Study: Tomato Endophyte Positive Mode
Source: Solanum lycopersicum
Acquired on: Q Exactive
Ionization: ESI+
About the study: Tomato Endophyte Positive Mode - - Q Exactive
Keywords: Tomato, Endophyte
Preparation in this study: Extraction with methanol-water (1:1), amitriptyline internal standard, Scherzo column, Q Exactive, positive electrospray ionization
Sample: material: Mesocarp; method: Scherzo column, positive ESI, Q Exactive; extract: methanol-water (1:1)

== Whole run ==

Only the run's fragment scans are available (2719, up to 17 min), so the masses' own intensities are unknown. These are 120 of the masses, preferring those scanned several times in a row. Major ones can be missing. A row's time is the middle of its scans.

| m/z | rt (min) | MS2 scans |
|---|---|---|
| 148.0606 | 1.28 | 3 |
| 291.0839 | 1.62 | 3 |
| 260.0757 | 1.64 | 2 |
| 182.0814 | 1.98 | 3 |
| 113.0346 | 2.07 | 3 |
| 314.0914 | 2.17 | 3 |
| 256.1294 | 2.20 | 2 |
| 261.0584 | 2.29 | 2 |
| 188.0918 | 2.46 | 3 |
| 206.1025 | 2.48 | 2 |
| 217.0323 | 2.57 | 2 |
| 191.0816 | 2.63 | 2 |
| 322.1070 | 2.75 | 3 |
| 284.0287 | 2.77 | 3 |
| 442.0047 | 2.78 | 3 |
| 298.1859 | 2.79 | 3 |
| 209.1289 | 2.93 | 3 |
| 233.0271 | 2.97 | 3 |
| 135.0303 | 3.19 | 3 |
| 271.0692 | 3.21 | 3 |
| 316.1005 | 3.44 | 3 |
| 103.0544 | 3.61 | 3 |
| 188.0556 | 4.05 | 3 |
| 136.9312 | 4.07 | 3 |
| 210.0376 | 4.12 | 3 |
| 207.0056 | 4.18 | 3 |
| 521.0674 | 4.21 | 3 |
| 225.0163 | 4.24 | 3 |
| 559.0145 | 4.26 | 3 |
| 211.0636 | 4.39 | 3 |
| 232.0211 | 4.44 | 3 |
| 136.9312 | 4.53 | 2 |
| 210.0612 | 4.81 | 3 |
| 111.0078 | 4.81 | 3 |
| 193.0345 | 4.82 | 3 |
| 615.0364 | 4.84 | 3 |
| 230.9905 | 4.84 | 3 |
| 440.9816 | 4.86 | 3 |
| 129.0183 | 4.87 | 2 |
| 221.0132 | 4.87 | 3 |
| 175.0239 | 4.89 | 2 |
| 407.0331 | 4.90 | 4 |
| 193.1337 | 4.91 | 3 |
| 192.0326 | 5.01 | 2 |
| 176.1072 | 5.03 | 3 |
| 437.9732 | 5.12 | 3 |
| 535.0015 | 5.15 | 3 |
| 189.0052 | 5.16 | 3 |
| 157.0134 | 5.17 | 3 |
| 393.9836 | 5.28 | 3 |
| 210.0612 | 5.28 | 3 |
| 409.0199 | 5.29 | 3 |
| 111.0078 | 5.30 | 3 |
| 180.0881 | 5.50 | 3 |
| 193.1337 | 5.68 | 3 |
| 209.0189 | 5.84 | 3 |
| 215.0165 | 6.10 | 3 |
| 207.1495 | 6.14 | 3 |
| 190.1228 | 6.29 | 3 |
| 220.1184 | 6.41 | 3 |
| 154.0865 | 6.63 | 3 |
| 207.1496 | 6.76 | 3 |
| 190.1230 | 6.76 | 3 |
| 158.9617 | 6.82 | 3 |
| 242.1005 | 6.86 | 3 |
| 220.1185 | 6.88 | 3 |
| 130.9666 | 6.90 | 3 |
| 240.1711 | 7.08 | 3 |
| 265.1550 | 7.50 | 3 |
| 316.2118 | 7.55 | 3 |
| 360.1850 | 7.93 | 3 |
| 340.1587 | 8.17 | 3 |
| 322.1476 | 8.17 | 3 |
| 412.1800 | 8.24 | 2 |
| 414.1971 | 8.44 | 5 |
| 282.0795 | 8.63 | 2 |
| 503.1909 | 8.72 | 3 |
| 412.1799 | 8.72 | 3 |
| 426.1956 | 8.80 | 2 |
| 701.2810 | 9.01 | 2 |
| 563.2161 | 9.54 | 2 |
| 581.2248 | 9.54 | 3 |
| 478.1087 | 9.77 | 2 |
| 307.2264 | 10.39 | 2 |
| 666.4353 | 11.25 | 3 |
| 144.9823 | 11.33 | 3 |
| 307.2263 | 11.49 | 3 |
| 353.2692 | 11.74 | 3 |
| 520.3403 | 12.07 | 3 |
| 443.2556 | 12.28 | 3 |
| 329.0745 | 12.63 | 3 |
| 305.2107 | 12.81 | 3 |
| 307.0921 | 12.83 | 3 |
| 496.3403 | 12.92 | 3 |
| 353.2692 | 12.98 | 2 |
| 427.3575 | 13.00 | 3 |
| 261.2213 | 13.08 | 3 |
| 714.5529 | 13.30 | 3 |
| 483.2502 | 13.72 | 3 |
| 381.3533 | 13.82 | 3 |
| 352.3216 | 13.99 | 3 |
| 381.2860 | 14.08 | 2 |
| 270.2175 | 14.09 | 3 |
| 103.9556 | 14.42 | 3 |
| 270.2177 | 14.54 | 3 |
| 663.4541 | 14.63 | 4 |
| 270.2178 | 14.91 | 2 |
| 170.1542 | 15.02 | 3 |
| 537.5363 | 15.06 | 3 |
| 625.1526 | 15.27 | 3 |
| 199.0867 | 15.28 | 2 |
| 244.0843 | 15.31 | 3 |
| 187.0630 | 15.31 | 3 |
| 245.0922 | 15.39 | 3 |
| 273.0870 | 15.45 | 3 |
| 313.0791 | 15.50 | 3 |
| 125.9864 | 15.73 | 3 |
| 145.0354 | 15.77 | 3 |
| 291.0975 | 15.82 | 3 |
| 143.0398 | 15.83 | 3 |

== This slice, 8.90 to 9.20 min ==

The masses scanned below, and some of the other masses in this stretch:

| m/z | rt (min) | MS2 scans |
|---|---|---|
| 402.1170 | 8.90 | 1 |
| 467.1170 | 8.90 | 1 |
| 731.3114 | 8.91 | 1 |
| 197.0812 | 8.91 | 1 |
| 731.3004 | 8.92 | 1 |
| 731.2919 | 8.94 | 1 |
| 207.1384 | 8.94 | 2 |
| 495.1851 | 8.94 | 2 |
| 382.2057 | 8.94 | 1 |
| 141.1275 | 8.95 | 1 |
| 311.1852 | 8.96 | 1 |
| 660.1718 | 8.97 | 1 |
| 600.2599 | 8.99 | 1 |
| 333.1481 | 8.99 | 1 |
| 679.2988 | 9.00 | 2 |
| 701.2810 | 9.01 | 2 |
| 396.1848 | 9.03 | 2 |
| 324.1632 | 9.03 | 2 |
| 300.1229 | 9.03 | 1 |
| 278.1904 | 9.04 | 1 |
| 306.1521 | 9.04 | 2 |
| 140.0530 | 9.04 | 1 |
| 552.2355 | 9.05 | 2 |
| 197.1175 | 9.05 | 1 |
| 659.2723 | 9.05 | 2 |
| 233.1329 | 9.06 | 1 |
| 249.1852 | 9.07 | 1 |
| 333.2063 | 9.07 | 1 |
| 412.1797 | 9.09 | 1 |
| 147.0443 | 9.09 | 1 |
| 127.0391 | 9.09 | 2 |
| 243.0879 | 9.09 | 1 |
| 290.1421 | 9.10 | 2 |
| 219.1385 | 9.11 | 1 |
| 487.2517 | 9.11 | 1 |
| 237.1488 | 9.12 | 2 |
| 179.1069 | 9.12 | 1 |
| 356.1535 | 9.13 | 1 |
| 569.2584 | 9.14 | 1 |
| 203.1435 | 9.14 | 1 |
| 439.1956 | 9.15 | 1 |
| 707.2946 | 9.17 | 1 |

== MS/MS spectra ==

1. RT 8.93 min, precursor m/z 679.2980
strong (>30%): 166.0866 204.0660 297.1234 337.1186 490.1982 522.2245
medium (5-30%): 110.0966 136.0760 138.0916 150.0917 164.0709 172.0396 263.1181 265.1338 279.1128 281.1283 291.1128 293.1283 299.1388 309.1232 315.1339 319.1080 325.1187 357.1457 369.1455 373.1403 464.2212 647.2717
Tentatively Hv-NCC-1, COC(=O)C1C(=O)c2c([nH]c(Cc3[nH]c(C=O)c(C)c3CCO)c2C)C1c1[nH]c(CC2NC(=O)C(C(O)CO)=C2C)c(C)c1CCC(=O)O (C35H42N4O10, [M+H]+). Class: Tetrapyrroles and derivatives.
Fragment ions: m/z 110.0966 C7H12N+; m/z 136.0760 C8H10NO+; m/z 138.0916 C8H12NO+; m/z 150.0917 C9H12NO+; m/z 164.0709 C9H10NO2+; m/z 166.0866 C9H12NO2+; m/z 172.0396 C10H6NO2+; m/z 204.0660 C11H10NO3+; m/z 263.1181 C17H15N2O+; m/z 265.1338 C17H17N2O+; m/z 279.1128 C17H15N2O2+; m/z 281.1283 C17H17N2O2+; m/z 291.1128 C18H15N2O2+; m/z 293.1283 C18H17N2O2+; m/z 297.1234 C17H17N2O3+; m/z 299.1388 C17H19N2O3+; m/z 309.1232 C18H17N2O3+; m/z 315.1339 C17H19N2O4+; m/z 319.1080 C19H15N2O3+; m/z 325.1187 C18H17N2O4+; m/z 337.1186 C19H17N2O4+; m/z 357.1457 C19H21N2O5+; m/z 369.1455 C20H21N2O5+; m/z 373.1403 C19H21N2O6+; m/z 490.1982 C27H28N3O6+; m/z 522.2245 C28H32N3O7+; m/z 647.2717 C34H39N4O9+
Chance of each structure for C35H42N4O10 [M+H]+: Hv-NCC-1, COC(=O)C1C(=O)c2c([nH]c(Cc3[nH]c(C=O)c(C)c3CCO)c2C)C1c1[nH]c(CC2NC(=O)C(C(O)CO)=C2C)c(C)c1CCC(=O)O 57%; something else 43%

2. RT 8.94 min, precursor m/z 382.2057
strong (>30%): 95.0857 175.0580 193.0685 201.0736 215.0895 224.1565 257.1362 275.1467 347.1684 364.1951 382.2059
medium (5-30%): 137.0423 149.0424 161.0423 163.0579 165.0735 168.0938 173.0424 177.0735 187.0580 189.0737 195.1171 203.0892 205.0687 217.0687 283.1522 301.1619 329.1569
Tentative composition C20H32NO4S+.
Fragment ions: m/z 95.0857 C7H11+; m/z 137.0423 C8H9S+; m/z 149.0424 C9H9S+; m/z 161.0423 C10H9S+; m/z 163.0579 C10H11S+; m/z 165.0735 C10H13S+; m/z 168.0938 C13H12+•; m/z 173.0424 C11H9S+; m/z 175.0580 C11H11S+; m/z 177.0735 C11H13S+; m/z 187.0580 C12H11S+; m/z 189.0737 C12H13S+; m/z 193.0685 C11H13OS+; m/z 195.1171 C15H15+; m/z 201.0736 C13H13S+; m/z 203.0892 C13H15S+; m/z 205.0687 C12H13OS+; m/z 224.1565 C17H20+•; m/z 257.1362 C17H21S+; m/z 275.1467 C17H23OS+; m/z 283.1522 C19H23S+; m/z 301.1619 C19H25OS+; m/z 329.1569 C20H25O2S+; m/z 347.1684 C20H27O3S+; m/z 364.1951 C20H30NO3S+; m/z 382.2059 C20H32NO4S+ precursor

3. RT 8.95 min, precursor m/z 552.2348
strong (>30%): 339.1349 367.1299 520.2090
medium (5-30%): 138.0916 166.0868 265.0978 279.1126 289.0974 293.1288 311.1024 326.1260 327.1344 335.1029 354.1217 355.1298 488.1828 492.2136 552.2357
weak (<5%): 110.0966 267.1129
C29H34N3O8+; most likely C29H33N3O8 as [M+H]+. No structure assigned. Class: Tetrapyrroles and derivatives.
Fragment ions: m/z 110.0966 C7H12N+; m/z 138.0916 C8H12NO+; m/z 166.0868 C9H12NO2+; m/z 265.0978 C16H13N2O2+; m/z 267.1129 C16H15N2O2+; m/z 279.1126 C17H15N2O2+; m/z 289.0974 C18H13N2O2+; m/z 293.1288 C18H17N2O2+; m/z 311.1024 C17H15N2O4+; m/z 327.1344 C18H19N2O4+; m/z 335.1029 C19H15N2O4+; m/z 339.1349 C19H19N2O4+; m/z 355.1298 C19H19N2O5+; m/z 367.1299 C20H19N2O5+; m/z 488.1828 C27H26N3O6+; m/z 492.2136 C27H30N3O6+; m/z 520.2090 C28H30N3O7+; m/z 552.2357 C29H34N3O8+ precursor

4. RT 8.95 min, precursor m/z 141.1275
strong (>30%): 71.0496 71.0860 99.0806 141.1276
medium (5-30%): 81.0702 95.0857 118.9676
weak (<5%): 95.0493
Composition C9H17O+; not identified further.
Fragment ions: m/z 71.0496 C4H7O+; m/z 71.0860 C5H11+; m/z 81.0702 C6H9+; m/z 95.0857 C7H11+; m/z 99.0806 C6H11O+; m/z 141.1276 C9H17O+ precursor

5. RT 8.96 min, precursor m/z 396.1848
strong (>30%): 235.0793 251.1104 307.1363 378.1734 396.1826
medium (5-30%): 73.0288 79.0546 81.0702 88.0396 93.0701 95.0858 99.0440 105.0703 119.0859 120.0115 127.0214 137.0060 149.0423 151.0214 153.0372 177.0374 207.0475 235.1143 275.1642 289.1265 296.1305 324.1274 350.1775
Tentative composition C20H30NO5S+.
Fragment ions: m/z 73.0288 C3H5O2+; m/z 79.0546 C6H7+; m/z 81.0702 C6H9+; m/z 88.0396 C3H6NO2+; m/z 93.0701 C7H9+; m/z 95.0858 C7H11+; m/z 99.0440 C5H7O2+; m/z 105.0703 C8H9+; m/z 119.0859 C9H11+; m/z 120.0115 C3H6NO2S+; m/z 127.0214 C6H7OS+; m/z 137.0060 C7H5OS+; m/z 149.0423 C9H9S+; m/z 151.0214 C8H7OS+; m/z 153.0372 C8H9OS+; m/z 177.0374 C10H9OS+; m/z 207.0475 C11H11O2S+; m/z 235.0793 C13H15O2S+; m/z 235.1143 C14H19OS+; m/z 251.1104 C14H19O2S+; m/z 275.1642 C17H23O3+; m/z 289.1265 C17H21O2S+; m/z 296.1305 C15H22NO3S+; m/z 307.1363 C17H23O3S+; m/z 324.1274 C16H22NO4S+; m/z 350.1775 C19H28NO3S+; m/z 378.1734 C20H28NO4S+; m/z 396.1826 C20H30NO5S+ precursor

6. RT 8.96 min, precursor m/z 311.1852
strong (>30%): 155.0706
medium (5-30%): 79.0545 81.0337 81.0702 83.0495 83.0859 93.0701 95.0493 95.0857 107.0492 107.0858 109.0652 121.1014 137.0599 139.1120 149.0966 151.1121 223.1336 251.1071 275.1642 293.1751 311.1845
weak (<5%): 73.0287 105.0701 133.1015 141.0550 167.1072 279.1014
Tentative composition C17H27O5+.
Fragment ions: m/z 73.0287 C3H5O2+; m/z 79.0545 C6H7+; m/z 81.0337 C5H5O+; m/z 81.0702 C6H9+; m/z 83.0495 C5H7O+; m/z 83.0859 C6H11+; m/z 93.0701 C7H9+; m/z 95.0493 C6H7O+; m/z 95.0857 C7H11+; m/z 105.0701 C8H9+; m/z 107.0492 C7H7O+; m/z 107.0858 C8H11+; m/z 109.0652 C7H9O+; m/z 121.1014 C9H13+; m/z 133.1015 C10H13+; m/z 137.0599 C8H9O2+; m/z 139.1120 C9H15O+; m/z 141.0550 C7H9O3+; m/z 149.0966 C10H13O+; m/z 151.1121 C10H15O+; m/z 155.0706 C8H11O3+; m/z 167.1072 C10H15O2+; m/z 223.1336 C13H19O3+; m/z 275.1642 C17H23O3+; m/z 293.1751 C17H25O4+; m/z 311.1845 C17H27O5+ precursor

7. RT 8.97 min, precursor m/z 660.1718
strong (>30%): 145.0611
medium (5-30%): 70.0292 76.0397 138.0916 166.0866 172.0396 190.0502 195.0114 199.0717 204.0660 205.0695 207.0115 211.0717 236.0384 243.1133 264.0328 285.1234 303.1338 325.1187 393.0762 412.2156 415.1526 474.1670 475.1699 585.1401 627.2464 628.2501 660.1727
C26H34N3O15S+; most likely C26H33N3O15S as [M+H]+. No structure assigned. A better scan would help confirm this.
Fragment ions: m/z 70.0292 C3H4NO+; m/z 76.0397 C2H6NO2+; m/z 138.0916 C8H12NO+; m/z 145.0611 C5H9N2O3+; m/z 166.0866 C9H12NO2+; m/z 190.0502 C10H8NO3+; m/z 195.0114 C9H7O3S+; m/z 199.0717 C8H11N2O4+; m/z 204.0660 C11H10NO3+; m/z 207.0115 C10H7O3S+; m/z 211.0717 C9H11N2O4+; m/z 236.0384 C11H10NO3S+; m/z 243.1133 C14H15N2O2+; m/z 285.1234 C16H17N2O3+; m/z 303.1338 C16H19N2O4+; m/z 325.1187 C18H17N2O4+; m/z 585.1401 C24H29N2O13S+; m/z 660.1727 C26H34N3O15S+ precursor

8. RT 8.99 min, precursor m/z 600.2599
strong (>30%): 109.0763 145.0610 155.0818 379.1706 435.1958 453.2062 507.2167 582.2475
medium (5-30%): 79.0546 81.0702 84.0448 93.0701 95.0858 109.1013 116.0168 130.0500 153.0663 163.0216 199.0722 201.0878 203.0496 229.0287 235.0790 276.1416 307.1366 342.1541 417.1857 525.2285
Neutral losses: H2O to 582.2475, C2H5NO2 to 525.2285. Fragments with one fitting formula: 155.0818 C7H11N2O2+, 153.0663 C7H9N2O2+, 145.0610 C5H9N2O3+, 130.0500 C5H8NO3+, 109.1013 C8H13+, 109.0763 C6H9N2+, 95.0858 C7H11+, 93.0701 C7H9+, 84.0448 C4H6NO+, 81.0702 C6H9+, 79.0546 C6H7+. Commonly read as 84.0448 (glutamate or glutamine fragment), though other structures fit.

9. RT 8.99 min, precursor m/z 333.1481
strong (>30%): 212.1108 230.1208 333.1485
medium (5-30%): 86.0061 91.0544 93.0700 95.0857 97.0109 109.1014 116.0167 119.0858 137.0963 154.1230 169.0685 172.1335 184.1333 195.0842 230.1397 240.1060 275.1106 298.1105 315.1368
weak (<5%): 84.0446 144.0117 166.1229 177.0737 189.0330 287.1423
C14H25N2O5S+; most likely C14H24N2O5S as [M+H]+. No structure assigned.
Fragment ions: m/z 84.0446 C4H6NO+; m/z 86.0061 C3H4NS+; m/z 91.0544 C7H7+; m/z 93.0700 C7H9+; m/z 95.0857 C7H11+; m/z 97.0109 C5H5S+; m/z 109.1014 C8H13+; m/z 116.0167 C4H6NOS+; m/z 119.0858 C9H11+; m/z 137.0963 C9H13O+; m/z 144.0117 C5H6NO2S+; m/z 154.1230 C9H16NO+; m/z 166.1229 C10H16NO+; m/z 169.0685 C9H13OS+; m/z 172.1335 C9H18NO2+; m/z 177.0737 C11H13S+; m/z 184.1333 C10H18NO2+; m/z 189.0330 C6H9N2O3S+; m/z 195.0842 C11H15OS+; m/z 212.1108 C11H18NOS+; m/z 230.1208 C11H20NO2S+; m/z 230.1397 C11H20NO4+; m/z 240.1060 C12H18NO2S+; m/z 287.1423 C13H23N2O3S+; m/z 298.1105 C14H20NO4S+; m/z 315.1368 C14H23N2O4S+; m/z 333.1485 C14H25N2O5S+ precursor
Chance of each structure for C14H24N2O5S [M+H]+: O=C(O)CCCCCCCC1NC(C(=O)NCC(=O)O)CS1 (in silico) 17%; something else 83%

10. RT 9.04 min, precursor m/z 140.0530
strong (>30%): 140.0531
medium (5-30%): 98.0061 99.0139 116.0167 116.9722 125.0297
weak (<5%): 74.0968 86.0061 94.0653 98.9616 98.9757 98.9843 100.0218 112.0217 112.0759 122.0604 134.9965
Tentative composition C7H10NS+.
Fragment ions: m/z 86.0061 C3H4NS+; m/z 94.0653 C6H8N+; m/z 98.0061 C4H4NS+; m/z 100.0218 C4H6NS+; m/z 112.0217 C5H6NS+; m/z 125.0297 C6H7NS+•; m/z 140.0531 C7H10NS+ precursor
Chance of each structure for C7H11NOS [M+H-H2O]+: 1-(1,3-thiazol-2-yl)butan-1-ol, CCCC(O)c1nccs1 24%; 2-methyl-1-(1,3-thiazol-2-yl)propan-1-ol, CC(C)C(O)c1nccs1 3%; something else 73%

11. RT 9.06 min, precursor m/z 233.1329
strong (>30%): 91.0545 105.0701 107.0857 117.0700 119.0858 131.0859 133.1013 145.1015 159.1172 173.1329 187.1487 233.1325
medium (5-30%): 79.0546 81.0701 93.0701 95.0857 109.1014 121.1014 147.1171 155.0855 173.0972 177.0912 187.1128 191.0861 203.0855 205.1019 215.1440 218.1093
Composition C18H17+; not identified further. A better scan would help confirm this.
Fragment ions: m/z 79.0546 C6H7+; m/z 81.0701 C6H9+; m/z 91.0545 C7H7+; m/z 93.0701 C7H9+; m/z 95.0857 C7H11+; m/z 105.0701 C8H9+; m/z 107.0857 C8H11+; m/z 117.0700 C9H9+; m/z 119.0858 C9H11+; m/z 131.0859 C10H11+; m/z 133.1013 C10H13+; m/z 145.1015 C11H13+; m/z 155.0855 C12H11+; m/z 191.0861 C15H11+; m/z 203.0855 C16H11+; m/z 205.1019 C16H13+; m/z 218.1093 C17H14+•; m/z 233.1325 C18H17+ precursor

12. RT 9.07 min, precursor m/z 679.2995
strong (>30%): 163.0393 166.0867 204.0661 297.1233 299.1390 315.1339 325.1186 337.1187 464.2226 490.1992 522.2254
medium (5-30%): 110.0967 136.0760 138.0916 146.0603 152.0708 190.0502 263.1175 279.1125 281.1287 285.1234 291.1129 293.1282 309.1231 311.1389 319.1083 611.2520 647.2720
Tentatively Hv-NCC-1, COC(=O)C1C(=O)c2c([nH]c(Cc3[nH]c(C=O)c(C)c3CCO)c2C)C1c1[nH]c(CC2NC(=O)C(C(O)CO)=C2C)c(C)c1CCC(=O)O (C35H42N4O10, [M+H]+). Class: Tetrapyrroles and derivatives.
Fragment ions: m/z 110.0967 C7H12N+; m/z 136.0760 C8H10NO+; m/z 138.0916 C8H12NO+; m/z 146.0603 C9H8NO+; m/z 152.0708 C8H10NO2+; m/z 163.0393 C9H7O3+; m/z 166.0867 C9H12NO2+; m/z 190.0502 C10H8NO3+; m/z 204.0661 C11H10NO3+; m/z 263.1175 C17H15N2O+; m/z 279.1125 C17H15N2O2+; m/z 281.1287 C17H17N2O2+; m/z 285.1234 C16H17N2O3+; m/z 291.1129 C18H15N2O2+; m/z 293.1282 C18H17N2O2+; m/z 297.1233 C17H17N2O3+; m/z 299.1390 C17H19N2O3+; m/z 309.1231 C18H17N2O3+; m/z 311.1389 C18H19N2O3+; m/z 315.1339 C17H19N2O4+; m/z 319.1083 C19H15N2O3+; m/z 325.1186 C18H17N2O4+; m/z 337.1187 C19H17N2O4+; m/z 490.1992 C27H28N3O6+; m/z 522.2254 C28H32N3O7+; m/z 611.2520 C34H35N4O7+; m/z 647.2720 C34H39N4O9+
Chance of each structure for C35H42N4O10 [M+H]+: Hv-NCC-1, COC(=O)C1C(=O)c2c([nH]c(Cc3[nH]c(C=O)c(C)c3CCO)c2C)C1c1[nH]c(CC2NC(=O)C(C(O)CO)=C2C)c(C)c1CCC(=O)O 58%; something else 42%

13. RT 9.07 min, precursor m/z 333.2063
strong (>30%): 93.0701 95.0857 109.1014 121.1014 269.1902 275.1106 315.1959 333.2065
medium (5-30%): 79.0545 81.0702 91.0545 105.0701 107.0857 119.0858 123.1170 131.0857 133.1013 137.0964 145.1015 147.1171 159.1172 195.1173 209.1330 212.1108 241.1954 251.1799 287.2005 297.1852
C20H29O4+; most likely C20H28O4 as [M+H]+. No structure assigned.
Fragment ions: m/z 79.0545 C6H7+; m/z 81.0702 C6H9+; m/z 91.0545 C7H7+; m/z 93.0701 C7H9+; m/z 95.0857 C7H11+; m/z 105.0701 C8H9+; m/z 107.0857 C8H11+; m/z 109.1014 C8H13+; m/z 119.0858 C9H11+; m/z 121.1014 C9H13+; m/z 123.1170 C9H15+; m/z 131.0857 C10H11+; m/z 133.1013 C10H13+; m/z 137.0964 C9H13O+; m/z 145.1015 C11H13+; m/z 147.1171 C11H15+; m/z 159.1172 C12H15+; m/z 241.1954 C18H25+; m/z 251.1799 C19H23+; m/z 269.1902 C19H25O+; m/z 287.2005 C19H27O2+; m/z 297.1852 C20H25O2+; m/z 315.1959 C20H27O3+; m/z 333.2065 C20H29O4+ precursor
Chance of each structure for C20H28O4 [M+H]+: CC(C)(O)c1ccc2c(c1)C(O)CC1C(C)(C(=O)O)CCCC21C 22%; C=C1CC23CC1C(O)CC2C1(C)CCCC(C)(C(=O)O)C1C3C=O 8%; 7beta,12alpha-Dihydroxykaurenolide, C=C1CC23CC1C(O)CC2C1(C)CCCC2(C)C(=O)OC(C21)C3O 7%; C=C1C(=O)C23CCC4C(C)(C(=O)O)CCCC4(C)C2C(O)CC1C3 4%; C=C1C(=O)C23CCC4C(C)(C(=O)O)CCCC4(C)C2CCC1(O)C3 4%; something else 55%

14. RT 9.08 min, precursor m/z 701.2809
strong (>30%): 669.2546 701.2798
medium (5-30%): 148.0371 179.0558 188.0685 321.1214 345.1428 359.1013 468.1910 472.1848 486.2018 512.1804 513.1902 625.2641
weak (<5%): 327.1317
Appears at about the same time as scan 1, and the two masses fit one molecule, C35H42N4O10, as [M+H]+ there and [M+Na]+ here. The ion is then C35H42N4NaO10+.
Fragment ions: m/z 148.0371 C6H7NNaO2+; m/z 188.0685 C9H11NNaO2+; m/z 472.1848 C25H27N3NaO5+; m/z 669.2546 C34H38N4NaO9+; m/z 701.2798 C35H42N4NaO10+ precursor
Chance of each structure for C35H42N4O10 [M+Na]+: Hv-NCC-1, COC(=O)C1C(=O)c2c([nH]c(Cc3[nH]c(C=O)c(C)c3CCO)c2C)C1c1[nH]c(CC2NC(=O)C(C(O)CO)=C2C)c(C)c1CCC(=O)O 40%; something else 60%

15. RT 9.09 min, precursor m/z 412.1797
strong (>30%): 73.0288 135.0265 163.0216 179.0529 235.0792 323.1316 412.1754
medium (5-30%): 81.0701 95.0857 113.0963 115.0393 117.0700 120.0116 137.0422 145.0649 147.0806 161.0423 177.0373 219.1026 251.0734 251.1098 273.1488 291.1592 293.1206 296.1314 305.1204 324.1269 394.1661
Tentative composition C20H30NO6S+.
Fragment ions: m/z 73.0288 C3H5O2+; m/z 81.0701 C6H9+; m/z 95.0857 C7H11+; m/z 113.0963 C7H13O+; m/z 115.0393 C5H7O3+; m/z 117.0700 C9H9+; m/z 120.0116 C3H6NO2S+; m/z 135.0265 C8H7S+; m/z 137.0422 C8H9S+; m/z 145.0649 C10H9O+; m/z 147.0806 C10H11O+; m/z 161.0423 C10H9S+; m/z 163.0216 C9H7OS+; m/z 177.0373 C10H9OS+; m/z 179.0529 C10H11OS+; m/z 219.1026 C13H15O3+; m/z 235.0792 C13H15O2S+; m/z 251.0734 C13H15O3S+; m/z 251.1098 C14H19O2S+; m/z 273.1488 C17H21O3+; m/z 291.1592 C17H23O4+; m/z 293.1206 C16H21O3S+; m/z 296.1314 C15H22NO3S+; m/z 305.1204 C17H21O3S+; m/z 323.1316 C17H23O4S+; m/z 324.1269 C16H22NO4S+; m/z 412.1754 C20H30NO6S+ precursor

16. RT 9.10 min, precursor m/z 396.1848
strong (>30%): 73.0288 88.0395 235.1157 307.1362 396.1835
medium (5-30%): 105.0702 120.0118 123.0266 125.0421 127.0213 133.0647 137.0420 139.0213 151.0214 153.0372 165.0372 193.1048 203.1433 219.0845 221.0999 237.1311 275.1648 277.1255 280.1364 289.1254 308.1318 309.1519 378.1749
[M+H]+ of C20H29NO5S; a weak lead is latrunculin B, CC1=CC(=O)OC2CC(CCC(C)C=CCC1)OC(O)(C1CSC(=O)N1)C2 or something close to it. A better scan would help confirm this.
Fragment ions: m/z 73.0288 C3H5O2+; m/z 88.0395 C3H6NO2+; m/z 105.0702 C8H9+; m/z 120.0118 C3H6NO2S+; m/z 123.0266 C7H7S+; m/z 125.0421 C7H9S+; m/z 127.0213 C6H7OS+; m/z 133.0647 C9H9O+; m/z 137.0420 C8H9S+; m/z 139.0213 C7H7OS+; m/z 151.0214 C8H7OS+; m/z 153.0372 C8H9OS+; m/z 165.0372 C9H9OS+; m/z 193.1048 C12H17S+; m/z 203.1433 C14H19O+; m/z 219.0845 C13H15OS+; m/z 221.0999 C13H17OS+; m/z 235.1157 C14H19OS+; m/z 237.1311 C14H21OS+; m/z 275.1648 C17H23O3+; m/z 277.1255 C16H21O2S+; m/z 280.1364 C15H22NO2S+; m/z 289.1254 C17H21O2S+; m/z 307.1362 C17H23O3S+; m/z 308.1318 C16H22NO3S+; m/z 309.1519 C17H25O3S+; m/z 378.1749 C20H28NO4S+; m/z 396.1835 C20H30NO5S+ precursor
Chance of each structure for C20H29NO5S [M+H]+: latrunculin B, CC1=CC(=O)OC2CC(CCC(C)C=CCC1)OC(O)(C1CSC(=O)N1)C2 32%; something else 68%

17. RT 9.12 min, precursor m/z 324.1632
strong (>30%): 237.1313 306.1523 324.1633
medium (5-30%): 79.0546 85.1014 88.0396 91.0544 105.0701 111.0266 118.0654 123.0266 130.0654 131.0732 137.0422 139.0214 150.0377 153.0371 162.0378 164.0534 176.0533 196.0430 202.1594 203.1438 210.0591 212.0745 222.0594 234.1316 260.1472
Composition C17H26NO3S+; not identified further.
Fragment ions: m/z 79.0546 C6H7+; m/z 85.1014 C6H13+; m/z 88.0396 C3H6NO2+; m/z 91.0544 C7H7+; m/z 105.0701 C8H9+; m/z 111.0266 C6H7S+; m/z 118.0654 C8H8N+; m/z 123.0266 C7H7S+; m/z 130.0654 C9H8N+; m/z 131.0732 C9H9N+•; m/z 137.0422 C8H9S+; m/z 139.0214 C7H7OS+; m/z 150.0377 C8H8NS+; m/z 153.0371 C8H9OS+; m/z 162.0378 C9H8NS+; m/z 164.0534 C9H10NS+; m/z 176.0533 C10H10NS+; m/z 196.0430 C9H10NO2S+; m/z 202.1594 C14H20N+; m/z 203.1438 C14H19O+; m/z 210.0591 C10H12NO2S+; m/z 212.0745 C10H14NO2S+; m/z 222.0594 C11H12NO2S+; m/z 234.1316 C14H20NS+; m/z 237.1313 C14H21OS+; m/z 260.1472 C16H22NS+; m/z 306.1523 C17H24NO2S+; m/z 324.1633 C17H26NO3S+ precursor

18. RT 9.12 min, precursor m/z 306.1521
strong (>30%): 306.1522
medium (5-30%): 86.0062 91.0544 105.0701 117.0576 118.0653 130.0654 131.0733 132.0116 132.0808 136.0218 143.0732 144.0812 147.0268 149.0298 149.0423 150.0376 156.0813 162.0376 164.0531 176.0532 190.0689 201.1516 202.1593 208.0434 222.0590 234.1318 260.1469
Composition C17H24NO2S+; not identified further. This ion alone may not settle the call.
Fragment ions: m/z 86.0062 C3H4NS+; m/z 91.0544 C7H7+; m/z 105.0701 C8H9+; m/z 117.0576 C8H7N+•; m/z 118.0653 C8H8N+; m/z 130.0654 C9H8N+; m/z 131.0733 C9H9N+•; m/z 132.0116 C4H6NO2S+; m/z 132.0808 C9H10N+; m/z 136.0218 C7H6NS+; m/z 143.0732 C10H9N+•; m/z 144.0812 C10H10N+; m/z 147.0268 C9H7S+; m/z 149.0298 C8H7NS+•; m/z 149.0423 C9H9S+; m/z 150.0376 C8H8NS+; m/z 156.0813 C11H10N+; m/z 162.0376 C9H8NS+; m/z 164.0531 C9H10NS+; m/z 176.0532 C10H10NS+; m/z 190.0689 C11H12NS+; m/z 201.1516 C14H19N+•; m/z 202.1593 C14H20N+; m/z 208.0434 C10H10NO2S+; m/z 222.0590 C11H12NO2S+; m/z 234.1318 C14H20NS+; m/z 260.1469 C16H22NS+; m/z 306.1522 C17H24NO2S+ precursor

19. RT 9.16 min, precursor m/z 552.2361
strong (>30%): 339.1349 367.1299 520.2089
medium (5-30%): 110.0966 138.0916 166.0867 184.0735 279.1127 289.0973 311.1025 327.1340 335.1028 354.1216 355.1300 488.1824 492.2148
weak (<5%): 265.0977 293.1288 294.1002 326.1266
C29H34N3O8+; most likely C29H33N3O8 as [M+H]+. No structure assigned. Class: Tetrapyrroles and derivatives.
Fragment ions: m/z 110.0966 C7H12N+; m/z 138.0916 C8H12NO+; m/z 166.0867 C9H12NO2+; m/z 265.0977 C16H13N2O2+; m/z 279.1127 C17H15N2O2+; m/z 289.0973 C18H13N2O2+; m/z 293.1288 C18H17N2O2+; m/z 311.1025 C17H15N2O4+; m/z 327.1340 C18H19N2O4+; m/z 335.1028 C19H15N2O4+; m/z 339.1349 C19H19N2O4+; m/z 355.1300 C19H19N2O5+; m/z 367.1299 C20H19N2O5+; m/z 488.1824 C27H26N3O6+; m/z 492.2148 C27H30N3O6+; m/z 520.2089 C28H30N3O7+

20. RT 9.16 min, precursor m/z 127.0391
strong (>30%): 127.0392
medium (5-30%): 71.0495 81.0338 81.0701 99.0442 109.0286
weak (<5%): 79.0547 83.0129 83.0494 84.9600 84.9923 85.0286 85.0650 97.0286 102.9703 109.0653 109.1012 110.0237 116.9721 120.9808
Composition C6H7O3+; not identified further.
Fragment ions: m/z 71.0495 C4H7O+; m/z 81.0338 C5H5O+; m/z 83.0129 C4H3O2+; m/z 83.0494 C5H7O+; m/z 84.9923 C3HO3+; m/z 85.0286 C4H5O2+; m/z 97.0286 C5H5O2+; m/z 99.0442 C5H7O2+; m/z 109.0286 C6H5O2+; m/z 127.0392 C6H7O3+ precursor

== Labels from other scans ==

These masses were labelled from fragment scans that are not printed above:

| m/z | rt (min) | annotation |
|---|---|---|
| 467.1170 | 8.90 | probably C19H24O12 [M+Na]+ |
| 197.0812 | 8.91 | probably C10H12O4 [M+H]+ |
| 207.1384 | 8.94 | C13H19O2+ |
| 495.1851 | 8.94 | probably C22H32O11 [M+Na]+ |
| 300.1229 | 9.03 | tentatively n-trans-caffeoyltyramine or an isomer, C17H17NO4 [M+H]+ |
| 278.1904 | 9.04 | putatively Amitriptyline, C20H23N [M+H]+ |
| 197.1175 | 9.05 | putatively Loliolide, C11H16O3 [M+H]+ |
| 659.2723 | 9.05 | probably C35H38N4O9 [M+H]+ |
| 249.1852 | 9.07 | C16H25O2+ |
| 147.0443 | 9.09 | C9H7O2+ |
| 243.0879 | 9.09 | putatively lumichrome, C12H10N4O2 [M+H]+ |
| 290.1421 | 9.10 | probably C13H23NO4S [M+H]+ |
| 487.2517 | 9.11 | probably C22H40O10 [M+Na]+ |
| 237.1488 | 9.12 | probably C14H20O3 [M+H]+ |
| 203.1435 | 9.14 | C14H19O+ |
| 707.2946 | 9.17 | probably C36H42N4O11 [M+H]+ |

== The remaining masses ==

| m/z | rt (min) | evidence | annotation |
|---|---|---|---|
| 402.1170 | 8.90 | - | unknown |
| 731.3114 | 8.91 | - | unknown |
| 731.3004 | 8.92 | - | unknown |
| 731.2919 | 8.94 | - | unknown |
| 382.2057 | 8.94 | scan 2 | tentatively C20H32NO4S+ |
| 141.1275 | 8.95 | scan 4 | C9H17O+ |
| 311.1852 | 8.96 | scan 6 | tentatively C17H27O5+ |
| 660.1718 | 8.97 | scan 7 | probably C26H33N3O15S [M+H]+ |
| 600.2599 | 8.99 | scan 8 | unknown |
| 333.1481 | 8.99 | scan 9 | probably C14H24N2O5S [M+H]+ |
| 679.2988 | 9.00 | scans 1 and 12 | tentatively Hv-NCC-1, C35H42N4O10 [M+H]+ |
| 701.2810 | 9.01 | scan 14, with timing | probably [M+Na]+ of the molecule that gives 679.2988 (tentatively Hv-NCC-1) |
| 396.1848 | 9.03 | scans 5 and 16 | tentatively latrunculin B or an isomer, C20H29NO5S [M+H]+ |
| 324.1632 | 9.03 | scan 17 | C17H26NO3S+ |
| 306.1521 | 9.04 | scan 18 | probably C17H24NO2S+ |
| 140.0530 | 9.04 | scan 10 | tentatively C7H10NS+ |
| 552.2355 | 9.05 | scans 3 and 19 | probably C29H33N3O8 [M+H]+ |
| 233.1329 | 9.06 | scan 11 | probably C18H17+ |
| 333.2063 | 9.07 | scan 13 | probably C20H28O4 [M+H]+ |
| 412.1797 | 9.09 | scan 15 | tentatively C20H30NO6S+ |
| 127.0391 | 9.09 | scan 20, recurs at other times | C6H7O3+ (perhaps background, or a peak's tail) |
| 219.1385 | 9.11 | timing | probably [M+H-H2O]+ of the molecule that gives 237.1488 (C14H20O3) |
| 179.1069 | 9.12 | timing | probably [M+H-H2O]+ of the molecule that gives 197.1175 (putatively Loliolide) |
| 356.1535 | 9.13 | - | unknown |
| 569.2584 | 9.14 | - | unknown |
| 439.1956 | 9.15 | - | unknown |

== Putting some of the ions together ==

- At 9.00 min, 2 masses probably come from one molecule, tentatively Hv-NCC-1 (C35H42N4O10): 679.2988 [M+H]+ and 701.2810 [M+Na]+.
- At 9.05 min, 2 masses probably come from one molecule, putatively Loliolide (C11H16O3): 197.1175 [M+H]+ and 179.1069 [M+H-H2O]+.
- At 9.12 min, 2 masses probably come from one molecule, C14H20O3: 237.1488 [M+H]+ and 219.1385 [M+H-H2O]+.